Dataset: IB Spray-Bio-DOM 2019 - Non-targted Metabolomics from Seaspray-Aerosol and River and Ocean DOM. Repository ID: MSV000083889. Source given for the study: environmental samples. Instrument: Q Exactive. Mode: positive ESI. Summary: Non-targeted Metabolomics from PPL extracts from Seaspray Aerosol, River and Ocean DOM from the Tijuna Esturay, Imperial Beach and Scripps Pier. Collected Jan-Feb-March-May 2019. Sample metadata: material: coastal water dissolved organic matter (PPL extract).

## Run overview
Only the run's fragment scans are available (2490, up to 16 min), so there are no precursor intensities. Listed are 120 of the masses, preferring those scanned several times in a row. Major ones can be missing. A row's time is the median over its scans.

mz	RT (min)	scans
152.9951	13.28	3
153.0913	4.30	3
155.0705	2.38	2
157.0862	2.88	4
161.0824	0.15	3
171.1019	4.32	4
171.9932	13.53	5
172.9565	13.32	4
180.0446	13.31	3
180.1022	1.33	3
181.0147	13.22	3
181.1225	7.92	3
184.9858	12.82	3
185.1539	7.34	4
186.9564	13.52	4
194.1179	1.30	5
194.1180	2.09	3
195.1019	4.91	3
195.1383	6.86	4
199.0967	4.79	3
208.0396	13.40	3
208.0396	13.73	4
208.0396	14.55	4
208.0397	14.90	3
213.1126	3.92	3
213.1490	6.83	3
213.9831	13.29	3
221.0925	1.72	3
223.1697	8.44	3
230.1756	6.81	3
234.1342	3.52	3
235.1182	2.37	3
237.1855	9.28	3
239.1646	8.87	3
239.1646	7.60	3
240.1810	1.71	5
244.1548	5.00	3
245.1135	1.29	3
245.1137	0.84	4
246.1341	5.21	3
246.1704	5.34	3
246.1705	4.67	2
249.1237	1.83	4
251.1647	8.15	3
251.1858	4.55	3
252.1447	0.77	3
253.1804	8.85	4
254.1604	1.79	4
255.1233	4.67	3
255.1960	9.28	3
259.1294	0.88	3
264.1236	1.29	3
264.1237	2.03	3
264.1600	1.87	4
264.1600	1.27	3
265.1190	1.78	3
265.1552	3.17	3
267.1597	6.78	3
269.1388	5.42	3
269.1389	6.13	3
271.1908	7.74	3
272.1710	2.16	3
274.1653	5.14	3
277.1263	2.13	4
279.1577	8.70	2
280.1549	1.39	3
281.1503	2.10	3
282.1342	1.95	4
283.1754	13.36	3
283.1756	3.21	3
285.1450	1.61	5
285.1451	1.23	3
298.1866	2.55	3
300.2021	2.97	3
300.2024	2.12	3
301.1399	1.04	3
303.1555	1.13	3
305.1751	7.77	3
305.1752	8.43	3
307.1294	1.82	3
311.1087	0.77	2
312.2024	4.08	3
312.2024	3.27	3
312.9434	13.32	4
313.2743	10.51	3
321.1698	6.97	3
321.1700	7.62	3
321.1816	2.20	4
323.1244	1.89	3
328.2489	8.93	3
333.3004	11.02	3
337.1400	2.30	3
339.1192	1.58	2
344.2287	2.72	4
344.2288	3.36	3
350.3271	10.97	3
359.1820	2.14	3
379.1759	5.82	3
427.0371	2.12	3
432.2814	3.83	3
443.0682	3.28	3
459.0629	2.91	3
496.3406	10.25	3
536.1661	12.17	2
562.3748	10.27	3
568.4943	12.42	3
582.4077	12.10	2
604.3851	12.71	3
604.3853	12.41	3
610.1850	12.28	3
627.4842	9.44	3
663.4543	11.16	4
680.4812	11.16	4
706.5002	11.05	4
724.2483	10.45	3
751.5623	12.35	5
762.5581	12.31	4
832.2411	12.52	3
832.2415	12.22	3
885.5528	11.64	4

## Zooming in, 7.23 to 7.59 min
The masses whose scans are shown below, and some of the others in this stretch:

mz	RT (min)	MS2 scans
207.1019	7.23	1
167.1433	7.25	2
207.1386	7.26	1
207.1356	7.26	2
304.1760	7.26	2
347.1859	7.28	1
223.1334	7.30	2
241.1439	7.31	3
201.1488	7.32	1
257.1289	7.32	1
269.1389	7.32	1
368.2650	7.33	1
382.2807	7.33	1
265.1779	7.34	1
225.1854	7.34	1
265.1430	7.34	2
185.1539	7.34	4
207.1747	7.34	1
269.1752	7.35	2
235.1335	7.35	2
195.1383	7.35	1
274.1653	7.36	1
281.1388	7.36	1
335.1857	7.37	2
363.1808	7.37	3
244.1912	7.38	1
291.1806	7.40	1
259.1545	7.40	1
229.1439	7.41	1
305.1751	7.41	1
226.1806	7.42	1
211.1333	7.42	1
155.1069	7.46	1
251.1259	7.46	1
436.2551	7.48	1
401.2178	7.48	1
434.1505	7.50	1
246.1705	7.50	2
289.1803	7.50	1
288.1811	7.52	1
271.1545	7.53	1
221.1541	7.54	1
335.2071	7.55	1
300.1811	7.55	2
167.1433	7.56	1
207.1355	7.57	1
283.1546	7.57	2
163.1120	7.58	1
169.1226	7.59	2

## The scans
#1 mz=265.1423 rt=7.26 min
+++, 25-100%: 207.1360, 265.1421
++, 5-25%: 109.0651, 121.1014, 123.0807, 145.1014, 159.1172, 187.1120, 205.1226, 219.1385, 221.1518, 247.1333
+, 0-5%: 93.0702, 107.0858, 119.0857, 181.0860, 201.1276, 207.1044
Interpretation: Mass differences fit CO2 to 221.1518. Small ions: 159.1172 C12H15+, 145.1014 C11H13+, 119.0857 C9H11+, 109.0651 C7H9O+, 107.0858 C8H11+, 93.0702 C7H9+.

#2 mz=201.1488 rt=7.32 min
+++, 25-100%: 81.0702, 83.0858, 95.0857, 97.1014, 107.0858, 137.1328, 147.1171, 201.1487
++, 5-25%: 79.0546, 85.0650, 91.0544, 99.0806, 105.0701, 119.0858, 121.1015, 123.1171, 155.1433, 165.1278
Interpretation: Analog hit: Brassylic acid | O=C(O)CCCCCCCCCCCC(=O)O | [M+H-H2O]+ | delta -26.0157 | -C2H2. (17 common, 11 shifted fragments) Ion formula C11H21O3+. The formula is firmer than the structure.
Fragment ions: 79.0546 C6H7+; 81.0702 C6H9+; 83.0858 C6H11+; 85.0650 C5H9O+; 91.0544 C7H7+; 95.0857 C7H11+; 97.1014 C7H13+; 99.0806 C6H11O+; 105.0701 C8H9+; 107.0858 C8H11+; 119.0858 C9H11+; 123.1171 C9H15+ loss of C2H6O3; 137.1328 C10H17+ loss of CH2O2 + H2O; 147.1171 C11H15+ loss of 3 H2O; 155.1433 C10H19O+ loss of CH2O2; 165.1278 C11H17O+ loss of 2 H2O; 201.1487 C11H21O3+ (precursor)

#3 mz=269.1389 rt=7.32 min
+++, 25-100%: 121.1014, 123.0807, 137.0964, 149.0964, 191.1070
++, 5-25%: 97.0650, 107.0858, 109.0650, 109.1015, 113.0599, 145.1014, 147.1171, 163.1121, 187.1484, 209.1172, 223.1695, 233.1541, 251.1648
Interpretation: Ion formula C14H21O5+; adduct and structure open. Estimated probability 0.97.
Fragment ions: 97.0650 C6H9O+; 107.0858 C8H11+; 109.0650 C7H9O+; 109.1015 C8H13+; 113.0599 C6H9O2+; 137.0964 C9H13O+; 145.1014 C11H13+; 147.1171 C11H15+; 149.0964 C10H13O+; 163.1121 C11H15O+; 191.1070 C12H15O2+ loss of C2H6O3; 209.1172 C12H17O3+ loss of C2H4O2

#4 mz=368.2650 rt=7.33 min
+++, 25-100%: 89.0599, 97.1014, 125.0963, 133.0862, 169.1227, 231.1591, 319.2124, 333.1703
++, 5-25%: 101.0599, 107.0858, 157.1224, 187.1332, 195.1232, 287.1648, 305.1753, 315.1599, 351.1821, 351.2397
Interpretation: Ion C17H38NO7+, likely [M+NH4]+ of C17H34O7; structure open. Estimated probability 0.99.
Fragment ions: 89.0599 C4H9O2+; 97.1014 C7H13+; 101.0599 C5H9O2+; 107.0858 C8H11+; 125.0963 C8H13O+; 133.0862 C6H13O3+; 157.1224 C9H17O2+; 169.1227 C10H17O2+; 187.1332 C10H19O3+; 195.1232 C8H19O5+; 319.2124 C16H31O6+

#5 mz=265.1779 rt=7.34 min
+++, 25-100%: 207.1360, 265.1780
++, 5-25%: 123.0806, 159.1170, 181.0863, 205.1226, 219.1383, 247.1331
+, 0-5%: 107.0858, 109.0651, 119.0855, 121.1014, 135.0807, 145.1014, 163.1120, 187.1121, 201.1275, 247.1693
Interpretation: Best ion formula, uncertain: C14H26NaO3+. Estimated probability 0.82.
Fragment ions: 107.0858 C8H11+; 119.0855 C9H11+; 135.0807 C9H11O+; 145.1014 C11H13+; 159.1170 C12H15+; 207.1360 C11H20NaO2+ loss of C3H6O; 265.1780 C14H26NaO3+ (precursor)

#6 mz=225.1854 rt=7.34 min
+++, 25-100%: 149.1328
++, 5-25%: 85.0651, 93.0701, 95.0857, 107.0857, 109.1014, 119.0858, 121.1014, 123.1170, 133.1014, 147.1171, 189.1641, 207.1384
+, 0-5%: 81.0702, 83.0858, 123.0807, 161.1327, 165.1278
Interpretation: Ion C14H25O2+, likely [M+H]+ of C14H24O2; structure open. Estimated probability 0.74.
Fragment ions: 83.0858 C6H11+; 85.0651 C5H9O+; 93.0701 C7H9+; 95.0857 C7H11+; 107.0857 C8H11+; 109.1014 C8H13+; 119.0858 C9H11+; 123.1170 C9H15+; 147.1171 C11H15+; 149.1328 C11H17+ loss of C3H8O2; 189.1641 C14H21+ loss of 2 H2O

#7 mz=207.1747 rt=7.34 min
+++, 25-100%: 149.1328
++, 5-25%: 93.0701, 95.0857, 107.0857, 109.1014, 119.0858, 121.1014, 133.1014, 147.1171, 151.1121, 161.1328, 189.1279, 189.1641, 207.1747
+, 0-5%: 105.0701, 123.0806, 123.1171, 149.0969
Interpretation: Comes out with scan 6, and the two masses fit one molecule, C14H24O2, as [M+H]+ there and [M+H-H2O]+ here. So this ion is probably C14H23O+.
Fragment ions: 93.0701 C7H9+; 95.0857 C7H11+; 105.0701 C8H9+; 107.0857 C8H11+; 109.1014 C8H13+ loss of C6H10O; 119.0858 C9H11+ loss of C5H12O; 133.1014 C10H13+ loss of C4H10O; 147.1171 C11H15+ loss of C3H8O; 149.1328 C11H17+ loss of C3H6O; 151.1121 C10H15O+ loss of C4H8; 161.1328 C12H17+ loss of C2H6O; 189.1641 C14H21+ loss of H2O; 207.1747 C14H23O+ (precursor)
Structure candidates for C14H22O [M+H]+, most likely first: alpha-Irone, CC(=O)C=CC1C(C)=CCC(C)C1(C)C 10%; something else 90%

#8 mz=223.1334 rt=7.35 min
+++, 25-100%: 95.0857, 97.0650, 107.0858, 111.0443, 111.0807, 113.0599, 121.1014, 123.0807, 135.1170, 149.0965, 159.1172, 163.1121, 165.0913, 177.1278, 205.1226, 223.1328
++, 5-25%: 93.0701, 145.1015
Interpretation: Ion formula C13H19O3+; adduct and structure open. Estimated probability 1.00.
Fragment ions: 93.0701 C7H9+; 95.0857 C7H11+; 97.0650 C6H9O+; 107.0858 C8H11+; 111.0443 C6H7O2+; 111.0807 C7H11O+; 113.0599 C6H9O2+; 135.1170 C10H15+ loss of C3H4O3; 145.1015 C11H13+ loss of C2H6O3; 149.0965 C10H13O+ loss of C3H6O2; 159.1172 C12H15+ loss of CH2O2 + H2O; 163.1121 C11H15O+ loss of C2H4O2; 165.0913 C10H13O2+ loss of C3H6O; 177.1278 C12H17O+ loss of CH2O2; 205.1226 C13H17O2+ loss of H2O; 223.1328 C13H19O3+ (precursor)

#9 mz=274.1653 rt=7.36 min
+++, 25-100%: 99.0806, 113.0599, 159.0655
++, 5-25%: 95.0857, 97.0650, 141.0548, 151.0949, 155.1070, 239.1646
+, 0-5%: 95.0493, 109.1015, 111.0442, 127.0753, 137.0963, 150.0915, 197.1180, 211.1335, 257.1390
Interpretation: Ion C13H24NO5+, likely [M+NH4]+ of C13H20O5; structure open. Estimated probability 0.98.
Fragment ions: 95.0857 C7H11+; 97.0650 C6H9O+; 99.0806 C6H11O+; 109.1015 C8H13+; 113.0599 C6H9O2+; 141.0548 C7H9O3+; 150.0915 C9H12NO+; 155.1070 C9H15O2+; 159.0655 C7H11O4+

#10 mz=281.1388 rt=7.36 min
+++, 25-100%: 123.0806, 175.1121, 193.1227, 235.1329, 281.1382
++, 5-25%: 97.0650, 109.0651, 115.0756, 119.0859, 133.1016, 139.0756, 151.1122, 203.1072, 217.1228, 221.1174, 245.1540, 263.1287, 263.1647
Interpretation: Ion C15H21O5+, likely [M+H]+ of C15H20O5; structure open. Estimated probability 0.73.
Fragment ions: 97.0650 C6H9O+; 109.0651 C7H9O+; 115.0756 C6H11O2+; 119.0859 C9H11+; 133.1016 C10H13+; 139.0756 C8H11O2+; 151.1122 C10H15O+; 175.1121 C12H15O+; 193.1227 C12H17O2+ loss of C3H4O3; 203.1072 C13H15O2+ loss of C2H6O3; 217.1228 C14H17O2+ loss of CH2O2 + H2O; 221.1174 C13H17O3+ loss of C2H4O2; 235.1329 C14H19O3+ loss of CH2O2; 263.1287 C15H19O4+ loss of H2O; 281.1382 C15H21O5+ (precursor)
Structure candidates for C15H20O5 [M+H]+, most likely first: Phaseic acid, CC(C=CC1(O)C2(C)COC1(C)CC(=O)C2)=CC(=O)O 10%; something else 90%

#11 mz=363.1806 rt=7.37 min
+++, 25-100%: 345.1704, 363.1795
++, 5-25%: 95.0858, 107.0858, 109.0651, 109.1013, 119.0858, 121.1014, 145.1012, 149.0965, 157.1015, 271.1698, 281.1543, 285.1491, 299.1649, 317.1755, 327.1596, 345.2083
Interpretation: Ion C20H27O6+, likely [M+H]+ of C20H26O6; structure open. Estimated probability 0.90.
Fragment ions: 95.0858 C7H11+; 107.0858 C8H11+; 109.0651 C7H9O+; 109.1013 C8H13+; 119.0858 C9H11+; 145.1012 C11H13+; 149.0965 C10H13O+; 157.1015 C12H13+; 271.1698 C18H23O2+ loss of C2H4O4; 281.1543 C19H21O2+; 285.1491 C18H21O3+ loss of C2H6O3; 299.1649 C19H23O3+ loss of CH2O2 + H2O; 317.1755 C19H25O4+ loss of CH2O2; 327.1596 C20H23O4+ loss of 2 H2O; 345.1704 C20H25O5+ loss of H2O; 363.1795 C20H27O6+ (precursor)

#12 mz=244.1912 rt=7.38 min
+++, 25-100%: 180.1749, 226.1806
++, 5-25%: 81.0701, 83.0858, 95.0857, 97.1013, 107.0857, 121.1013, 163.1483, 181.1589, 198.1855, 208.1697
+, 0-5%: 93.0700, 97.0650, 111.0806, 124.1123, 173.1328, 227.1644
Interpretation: Ion C13H26NO3+, likely [M+H]+ of C13H25NO3; structure open. Estimated probability 0.99.
Fragment ions: 81.0701 C6H9+; 83.0858 C6H11+; 95.0857 C7H11+; 97.1013 C7H13+; 107.0857 C8H11+; 163.1483 C12H19+; 173.1328 C13H17+; 180.1749 C12H22N+ loss of CH2O2 + H2O; 181.1589 C12H21O+ loss of CH5NO2; 198.1855 C12H24NO+ loss of CH2O2; 208.1697 C13H22NO+ loss of 2 H2O; 226.1806 C13H24NO2+ loss of H2O
Structure candidates for C13H25NO3 [M+H]+, most likely first: 13-amino-13-oxotridecanoic acid, NC(=O)CCCCCCCCCCCC(=O)O (in silico) 21%; something else 79%

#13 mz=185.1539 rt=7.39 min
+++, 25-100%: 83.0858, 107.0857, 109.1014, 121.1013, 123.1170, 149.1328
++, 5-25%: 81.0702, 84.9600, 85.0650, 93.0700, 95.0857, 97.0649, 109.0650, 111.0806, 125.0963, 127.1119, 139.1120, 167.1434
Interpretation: Ion C11H21O2+, likely [M+H]+ of C11H20O2; structure open. Estimated probability 0.96.
Fragment ions: 81.0702 C6H9+; 83.0858 C6H11+; 85.0650 C5H9O+; 93.0700 C7H9+; 95.0857 C7H11+ loss of C4H10O2; 97.0649 C6H9O+ loss of C5H12O; 107.0857 C8H11+; 109.1014 C8H13+ loss of C3H8O2; 111.0806 C7H11O+ loss of C4H10O; 123.1170 C9H15+ loss of C2H6O2; 125.0963 C8H13O+ loss of C3H8O; 127.1119 C8H15O+ loss of C3H6O; 139.1120 C9H15O+ loss of C2H6O; 149.1328 C11H17+ loss of 2 H2O; 167.1434 C11H19O+ loss of H2O

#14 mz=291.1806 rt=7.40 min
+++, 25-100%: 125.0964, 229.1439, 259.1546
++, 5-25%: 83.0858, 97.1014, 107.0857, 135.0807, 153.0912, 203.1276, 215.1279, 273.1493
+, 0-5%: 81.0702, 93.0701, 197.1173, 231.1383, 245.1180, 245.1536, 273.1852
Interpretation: Ion C14H27O6+, likely [M+H]+ of C14H26O6; structure open. Estimated probability 0.99.
Fragment ions: 83.0858 C6H11+; 93.0701 C7H9+; 97.1014 C7H13+; 107.0857 C8H11+; 125.0964 C8H13O+; 135.0807 C9H11O+; 153.0912 C9H13O2+; 203.1276 C10H19O4+ loss of C4H8O2; 215.1279 C11H19O4+ loss of C3H8O2; 229.1439 C12H21O4+ loss of C2H6O2; 259.1546 C13H23O5+ loss of CH4O

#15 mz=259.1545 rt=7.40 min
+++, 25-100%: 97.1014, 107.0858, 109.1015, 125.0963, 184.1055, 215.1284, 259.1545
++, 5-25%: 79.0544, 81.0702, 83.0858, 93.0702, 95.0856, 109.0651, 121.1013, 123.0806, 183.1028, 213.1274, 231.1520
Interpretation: Ion formula C13H23O5+; adduct and structure open. May be an in-source fragment. Estimated probability 0.91.
Fragment ions: 79.0544 C6H7+; 81.0702 C6H9+; 83.0858 C6H11+; 93.0702 C7H9+; 95.0856 C7H11+; 97.1014 C7H13+; 107.0858 C8H11+; 109.0651 C7H9O+; 109.1015 C8H13+; 125.0963 C8H13O+; 183.1028 C10H15O3+ loss of C3H8O2; 215.1284 C11H19O4+ loss of C2H4O; 259.1545 C13H23O5+ (precursor)

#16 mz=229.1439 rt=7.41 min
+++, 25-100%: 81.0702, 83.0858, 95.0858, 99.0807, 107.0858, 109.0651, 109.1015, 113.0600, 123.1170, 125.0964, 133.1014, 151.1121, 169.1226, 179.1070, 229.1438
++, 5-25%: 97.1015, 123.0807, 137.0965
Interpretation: Ion formula C12H21O4+; adduct and structure open. Estimated probability 1.00.
Fragment ions: 81.0702 C6H9+; 83.0858 C6H11+; 95.0858 C7H11+; 97.1015 C7H13+; 99.0807 C6H11O+; 107.0858 C8H11+; 109.0651 C7H9O+; 109.1015 C8H13+; 113.0600 C6H9O2+; 123.1170 C9H15+; 125.0964 C8H13O+; 133.1014 C10H13+; 137.0965 C9H13O+ loss of C3H8O3; 151.1121 C10H15O+ loss of C2H6O3; 169.1226 C10H17O2+ loss of C2H4O2; 179.1070 C11H15O2+; 229.1438 C12H21O4+ (precursor)

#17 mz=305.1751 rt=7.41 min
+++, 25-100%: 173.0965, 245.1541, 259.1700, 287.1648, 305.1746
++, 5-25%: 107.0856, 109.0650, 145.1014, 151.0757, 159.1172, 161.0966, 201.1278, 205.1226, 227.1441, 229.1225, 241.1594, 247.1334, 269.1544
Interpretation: Ion formula C18H25O4+; adduct and structure open. Estimated probability 1.00.
Fragment ions: 107.0856 C8H11+; 109.0650 C7H9O+; 145.1014 C11H13+; 151.0757 C9H11O2+; 159.1172 C12H15+; 161.0966 C11H13O+; 173.0965 C12H13O+; 201.1278 C14H17O+; 205.1226 C13H17O2+; 227.1441 C16H19O+ loss of C2H6O3; 229.1225 C15H17O2+ loss of C3H8O2; 241.1594 C17H21O+ loss of CH2O2 + H2O; 245.1541 C16H21O2+ loss of C2H4O2; 247.1334 C15H19O3+ loss of C3H6O; 259.1700 C17H23O2+ loss of CH2O2; 269.1544 C18H21O2+ loss of 2 H2O; 287.1648 C18H23O3+ loss of H2O; 305.1746 C18H25O4+ (precursor)

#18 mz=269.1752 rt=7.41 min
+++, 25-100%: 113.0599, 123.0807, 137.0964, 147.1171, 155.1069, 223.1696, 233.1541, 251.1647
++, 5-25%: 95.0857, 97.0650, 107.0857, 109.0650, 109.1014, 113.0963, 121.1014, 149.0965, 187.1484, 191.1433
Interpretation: Ion formula C15H25O4+; adduct and structure open. Estimated probability 1.00.
Fragment ions: 95.0857 C7H11+; 97.0650 C6H9O+; 107.0857 C8H11+; 109.0650 C7H9O+; 109.1014 C8H13+; 113.0599 C6H9O2+; 113.0963 C7H13O+; 137.0964 C9H13O+; 147.1171 C11H15+; 149.0965 C10H13O+; 155.1069 C9H15O2+; 187.1484 C14H19+; 191.1433 C13H19O+ loss of C2H6O3; 223.1696 C14H23O2+ loss of CH2O2; 233.1541 C15H21O2+ loss of 2 H2O; 251.1647 C15H23O3+ loss of H2O

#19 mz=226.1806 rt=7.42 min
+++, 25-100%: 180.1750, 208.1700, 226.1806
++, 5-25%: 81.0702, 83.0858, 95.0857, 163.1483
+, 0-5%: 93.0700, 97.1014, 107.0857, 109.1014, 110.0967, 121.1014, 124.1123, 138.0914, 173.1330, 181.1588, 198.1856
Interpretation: Elutes with scan 12, and the two masses fit one molecule, C13H25NO3, as [M+H]+ there and [M+H-H2O]+ here. The ion is then C13H24NO2+.
Fragment ions: 81.0702 C6H9+; 83.0858 C6H11+; 93.0700 C7H9+; 95.0857 C7H11+; 97.1014 C7H13+; 107.0857 C8H11+; 110.0967 C7H12N+; 124.1123 C8H14N+; 138.0914 C8H12NO+ loss of C5H12O; 163.1483 C12H19+ loss of CH5NO2; 180.1750 C12H22N+ loss of CH2O2; 181.1588 C12H21O+ loss of CH3NO; 198.1856 C12H24NO+ loss of CO; 208.1700 C13H22NO+ loss of H2O; 226.1806 C13H24NO2+ (precursor)

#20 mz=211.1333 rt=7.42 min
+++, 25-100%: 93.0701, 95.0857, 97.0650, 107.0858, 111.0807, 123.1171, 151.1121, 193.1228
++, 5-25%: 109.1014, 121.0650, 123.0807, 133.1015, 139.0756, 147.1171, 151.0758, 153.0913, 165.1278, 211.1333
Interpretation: Ion formula C12H19O3+; adduct and structure open. Estimated probability 0.99.
Fragment ions: 93.0701 C7H9+; 95.0857 C7H11+; 97.0650 C6H9O+; 107.0858 C8H11+; 109.1014 C8H13+; 111.0807 C7H11O+; 121.0650 C8H9O+ loss of C4H10O2; 123.1171 C9H15+ loss of C3H4O3; 133.1015 C10H13+ loss of C2H6O3; 139.0756 C8H11O2+ loss of C4H8O; 147.1171 C11H15+ loss of CH2O2 + H2O; 151.0758 C9H11O2+ loss of C3H8O; 151.1121 C10H15O+ loss of C2H4O2; 153.0913 C9H13O2+ loss of C3H6O; 165.1278 C11H17O+ loss of CH2O2; 193.1228 C12H17O2+ loss of H2O; 211.1333 C12H19O3+ (precursor)

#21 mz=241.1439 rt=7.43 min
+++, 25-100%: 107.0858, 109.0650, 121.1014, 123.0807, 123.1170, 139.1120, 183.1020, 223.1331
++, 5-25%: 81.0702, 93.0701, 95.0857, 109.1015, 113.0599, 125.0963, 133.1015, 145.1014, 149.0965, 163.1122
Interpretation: Ion C13H21O4+, likely [M+H]+ of C13H20O4; structure open. Estimated probability 0.80.
Fragment ions: 81.0702 C6H9+; 93.0701 C7H9+; 95.0857 C7H11+; 107.0858 C8H11+; 109.0650 C7H9O+; 109.1015 C8H13+; 113.0599 C6H9O2+; 123.1170 C9H15+; 125.0963 C8H13O+; 133.1015 C10H13+; 139.1120 C9H15O+; 145.1014 C11H13+; 149.0965 C10H13O+ loss of C3H8O3; 163.1122 C11H15O+ loss of C2H6O3; 183.1020 C10H15O3+ loss of C3H6O; 223.1331 C13H19O3+ loss of H2O

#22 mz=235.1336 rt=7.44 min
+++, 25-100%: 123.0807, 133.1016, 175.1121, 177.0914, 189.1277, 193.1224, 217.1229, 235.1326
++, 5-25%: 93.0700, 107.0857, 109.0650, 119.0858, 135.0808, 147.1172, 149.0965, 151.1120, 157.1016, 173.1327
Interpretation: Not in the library, but it fragments like Eremofortin B (C=C(C)C1CC2(C)C(=CC1=O)C1OC1C(O)C2C) offset by -14.0157 = -CH2. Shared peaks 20, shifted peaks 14. Likely C14H18O3, observed as [M+H]+. The link is tentative.
Fragment ions: 93.0700 C7H9+; 107.0857 C8H11+; 109.0650 C7H9O+; 119.0858 C9H11+; 133.1016 C10H13+; 135.0808 C9H11O+; 147.1172 C11H15+ loss of C3H4O3; 149.0965 C10H13O+ loss of C4H6O2; 151.1120 C10H15O+ loss of C4H4O2; 157.1016 C12H13+ loss of C2H6O3; 173.1327 C13H17+ loss of CH2O3; 175.1121 C12H15O+ loss of C2H4O2; 177.0914 C11H13O2+ loss of C3H6O; 189.1277 C13H17O+ loss of CH2O2; 217.1229 C14H17O2+ loss of H2O; 235.1326 C14H19O3+ (precursor)

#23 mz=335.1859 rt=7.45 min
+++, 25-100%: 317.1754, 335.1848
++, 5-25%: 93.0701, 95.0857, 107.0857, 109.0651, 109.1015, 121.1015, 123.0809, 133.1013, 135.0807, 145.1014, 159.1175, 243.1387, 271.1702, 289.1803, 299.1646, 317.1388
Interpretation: Ion formula C19H27O5+; adduct and structure open. Estimated probability 1.00.
Fragment ions: 93.0701 C7H9+; 95.0857 C7H11+; 107.0857 C8H11+; 109.0651 C7H9O+; 109.1015 C8H13+; 133.1013 C10H13+; 135.0807 C9H11O+; 145.1014 C11H13+; 159.1175 C12H15+; 243.1387 C16H19O2+ loss of C3H8O3; 271.1702 C18H23O2+ loss of CH2O2 + H2O; 289.1803 C18H25O3+ loss of CH2O2; 299.1646 C19H23O3+ loss of 2 H2O; 317.1754 C19H25O4+ loss of H2O; 335.1848 C19H27O5+ (precursor)

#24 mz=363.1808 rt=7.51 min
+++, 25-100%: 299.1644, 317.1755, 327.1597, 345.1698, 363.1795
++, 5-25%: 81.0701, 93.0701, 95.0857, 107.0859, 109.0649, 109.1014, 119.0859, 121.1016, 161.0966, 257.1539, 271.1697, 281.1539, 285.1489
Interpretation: Ion C20H27O6+, likely [M+H]+ of C20H26O6; structure open. Estimated probability 0.83.
Fragment ions: 81.0701 C6H9+; 93.0701 C7H9+; 95.0857 C7H11+; 107.0859 C8H11+; 109.0649 C7H9O+; 109.1014 C8H13+; 119.0859 C9H11+; 161.0966 C11H13O+; 257.1539 C17H21O2+; 271.1697 C18H23O2+ loss of C2H4O4; 281.1539 C19H21O2+; 285.1489 C18H21O3+ loss of C2H6O3; 299.1644 C19H23O3+ loss of CH2O2 + H2O; 317.1755 C19H25O4+ loss of CH2O2; 327.1597 C20H23O4+ loss of 2 H2O; 345.1698 C20H25O5+ loss of H2O; 363.1795 C20H27O6+ (precursor)

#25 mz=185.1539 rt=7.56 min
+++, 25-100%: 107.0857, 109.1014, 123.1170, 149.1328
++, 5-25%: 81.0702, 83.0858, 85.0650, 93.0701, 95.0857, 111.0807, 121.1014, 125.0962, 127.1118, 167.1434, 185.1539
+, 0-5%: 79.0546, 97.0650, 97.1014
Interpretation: Ion formula C11H21O2+; adduct and structure open. Estimated probability 1.00.
Fragment ions: 79.0546 C6H7+; 81.0702 C6H9+; 83.0858 C6H11+; 85.0650 C5H9O+; 93.0701 C7H9+; 95.0857 C7H11+ loss of C4H10O2; 97.0650 C6H9O+ loss of C5H12O; 97.1014 C7H13+ loss of C4H8O2; 107.0857 C8H11+; 109.1014 C8H13+ loss of C3H8O2; 111.0807 C7H11O+ loss of C4H10O; 123.1170 C9H15+ loss of C2H6O2; 125.0962 C8H13O+ loss of C3H8O; 127.1118 C8H15O+ loss of C3H6O; 149.1328 C11H17+ loss of 2 H2O; 167.1434 C11H19O+ loss of H2O; 185.1539 C11H21O2+ (precursor)

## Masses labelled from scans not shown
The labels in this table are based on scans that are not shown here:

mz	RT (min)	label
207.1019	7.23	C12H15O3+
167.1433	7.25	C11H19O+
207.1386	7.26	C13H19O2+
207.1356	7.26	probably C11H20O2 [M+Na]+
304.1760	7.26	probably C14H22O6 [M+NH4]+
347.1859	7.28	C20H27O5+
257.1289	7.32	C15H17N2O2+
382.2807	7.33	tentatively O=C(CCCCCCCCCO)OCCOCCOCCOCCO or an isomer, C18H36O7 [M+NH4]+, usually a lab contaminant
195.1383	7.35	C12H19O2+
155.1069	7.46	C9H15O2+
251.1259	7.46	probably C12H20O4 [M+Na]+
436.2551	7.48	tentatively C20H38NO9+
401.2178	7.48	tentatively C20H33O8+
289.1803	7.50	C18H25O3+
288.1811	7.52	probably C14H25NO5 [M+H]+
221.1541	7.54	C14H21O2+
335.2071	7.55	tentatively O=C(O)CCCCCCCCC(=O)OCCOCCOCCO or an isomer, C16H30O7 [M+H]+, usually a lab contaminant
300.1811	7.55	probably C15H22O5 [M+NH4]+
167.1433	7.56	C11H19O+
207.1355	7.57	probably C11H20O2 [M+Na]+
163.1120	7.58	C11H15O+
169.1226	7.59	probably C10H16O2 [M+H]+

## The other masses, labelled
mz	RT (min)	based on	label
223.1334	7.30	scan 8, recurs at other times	C13H19O3+ (perhaps background, or a peak's tail)
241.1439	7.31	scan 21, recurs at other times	probably C13H20O4 [M+H]+ (perhaps background, or a peak's tail)
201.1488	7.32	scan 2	C11H21O3+
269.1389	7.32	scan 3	C14H21O5+
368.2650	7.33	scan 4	probably C17H34O7 [M+NH4]+
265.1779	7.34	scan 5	tentatively C14H26NaO3+
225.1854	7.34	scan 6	probably C14H24O2 [M+H]+
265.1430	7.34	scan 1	no label
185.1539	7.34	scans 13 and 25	probably C11H20O2 [M+H]+
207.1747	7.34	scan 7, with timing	probably [M+H-H2O]+ of the molecule that gives 225.1854 (C14H24O2)
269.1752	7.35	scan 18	C15H25O4+
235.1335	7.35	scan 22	probably C14H18O3 [M+H]+
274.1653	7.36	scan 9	probably C13H20O5 [M+NH4]+
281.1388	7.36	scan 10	probably C15H20O5 [M+H]+
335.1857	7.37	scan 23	C19H27O5+
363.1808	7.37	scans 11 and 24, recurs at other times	probably C20H26O6 [M+H]+ (perhaps background, or a peak's tail)
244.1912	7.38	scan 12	probably C13H25NO3 [M+H]+
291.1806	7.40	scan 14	probably C14H26O6 [M+H]+
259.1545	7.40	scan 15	probably C13H23O5+
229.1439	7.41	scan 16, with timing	probably [M+H]+ of the molecule that gives 251.1259 (C12H20O4)
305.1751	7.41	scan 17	C18H25O4+
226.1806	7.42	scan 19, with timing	probably [M+H-H2O]+ of the molecule that gives 244.1912 (C13H25NO3)
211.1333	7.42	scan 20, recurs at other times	C12H19O3+ (perhaps background, or a peak's tail)
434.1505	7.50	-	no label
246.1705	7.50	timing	probably [M+NH4]+ of the molecule that gives 251.1259 (C12H20O4)
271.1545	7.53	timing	probably [M+H-NH3]+ of the molecule that gives 288.1811 (C14H25NO5)
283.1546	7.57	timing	probably [M+H]+ of the molecule that gives 300.1811 (C15H22O5)

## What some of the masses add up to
- At 7.34 min, 2 masses probably come from one molecule, C14H24O2: 225.1854 [M+H]+ and 207.1747 [M+H-H2O]+.
- At 7.38 min, 2 masses probably come from one molecule, C13H25NO3: 244.1912 [M+H]+ and 226.1806 [M+H-H2O]+.
- At 7.46 min, 3 masses probably come from one molecule, C12H20O4: 251.1259 [M+Na]+, 229.1439 [M+H]+ and 246.1705 [M+NH4]+.
- At 7.52 min, 2 masses probably come from one molecule, C14H25NO5: 288.1811 [M+H]+ and 271.1545 [M+H-NH3]+.
- At 7.55 min, 2 masses probably come from one molecule, C15H22O5: 300.1811 [M+NH4]+ and 283.1546 [M+H]+.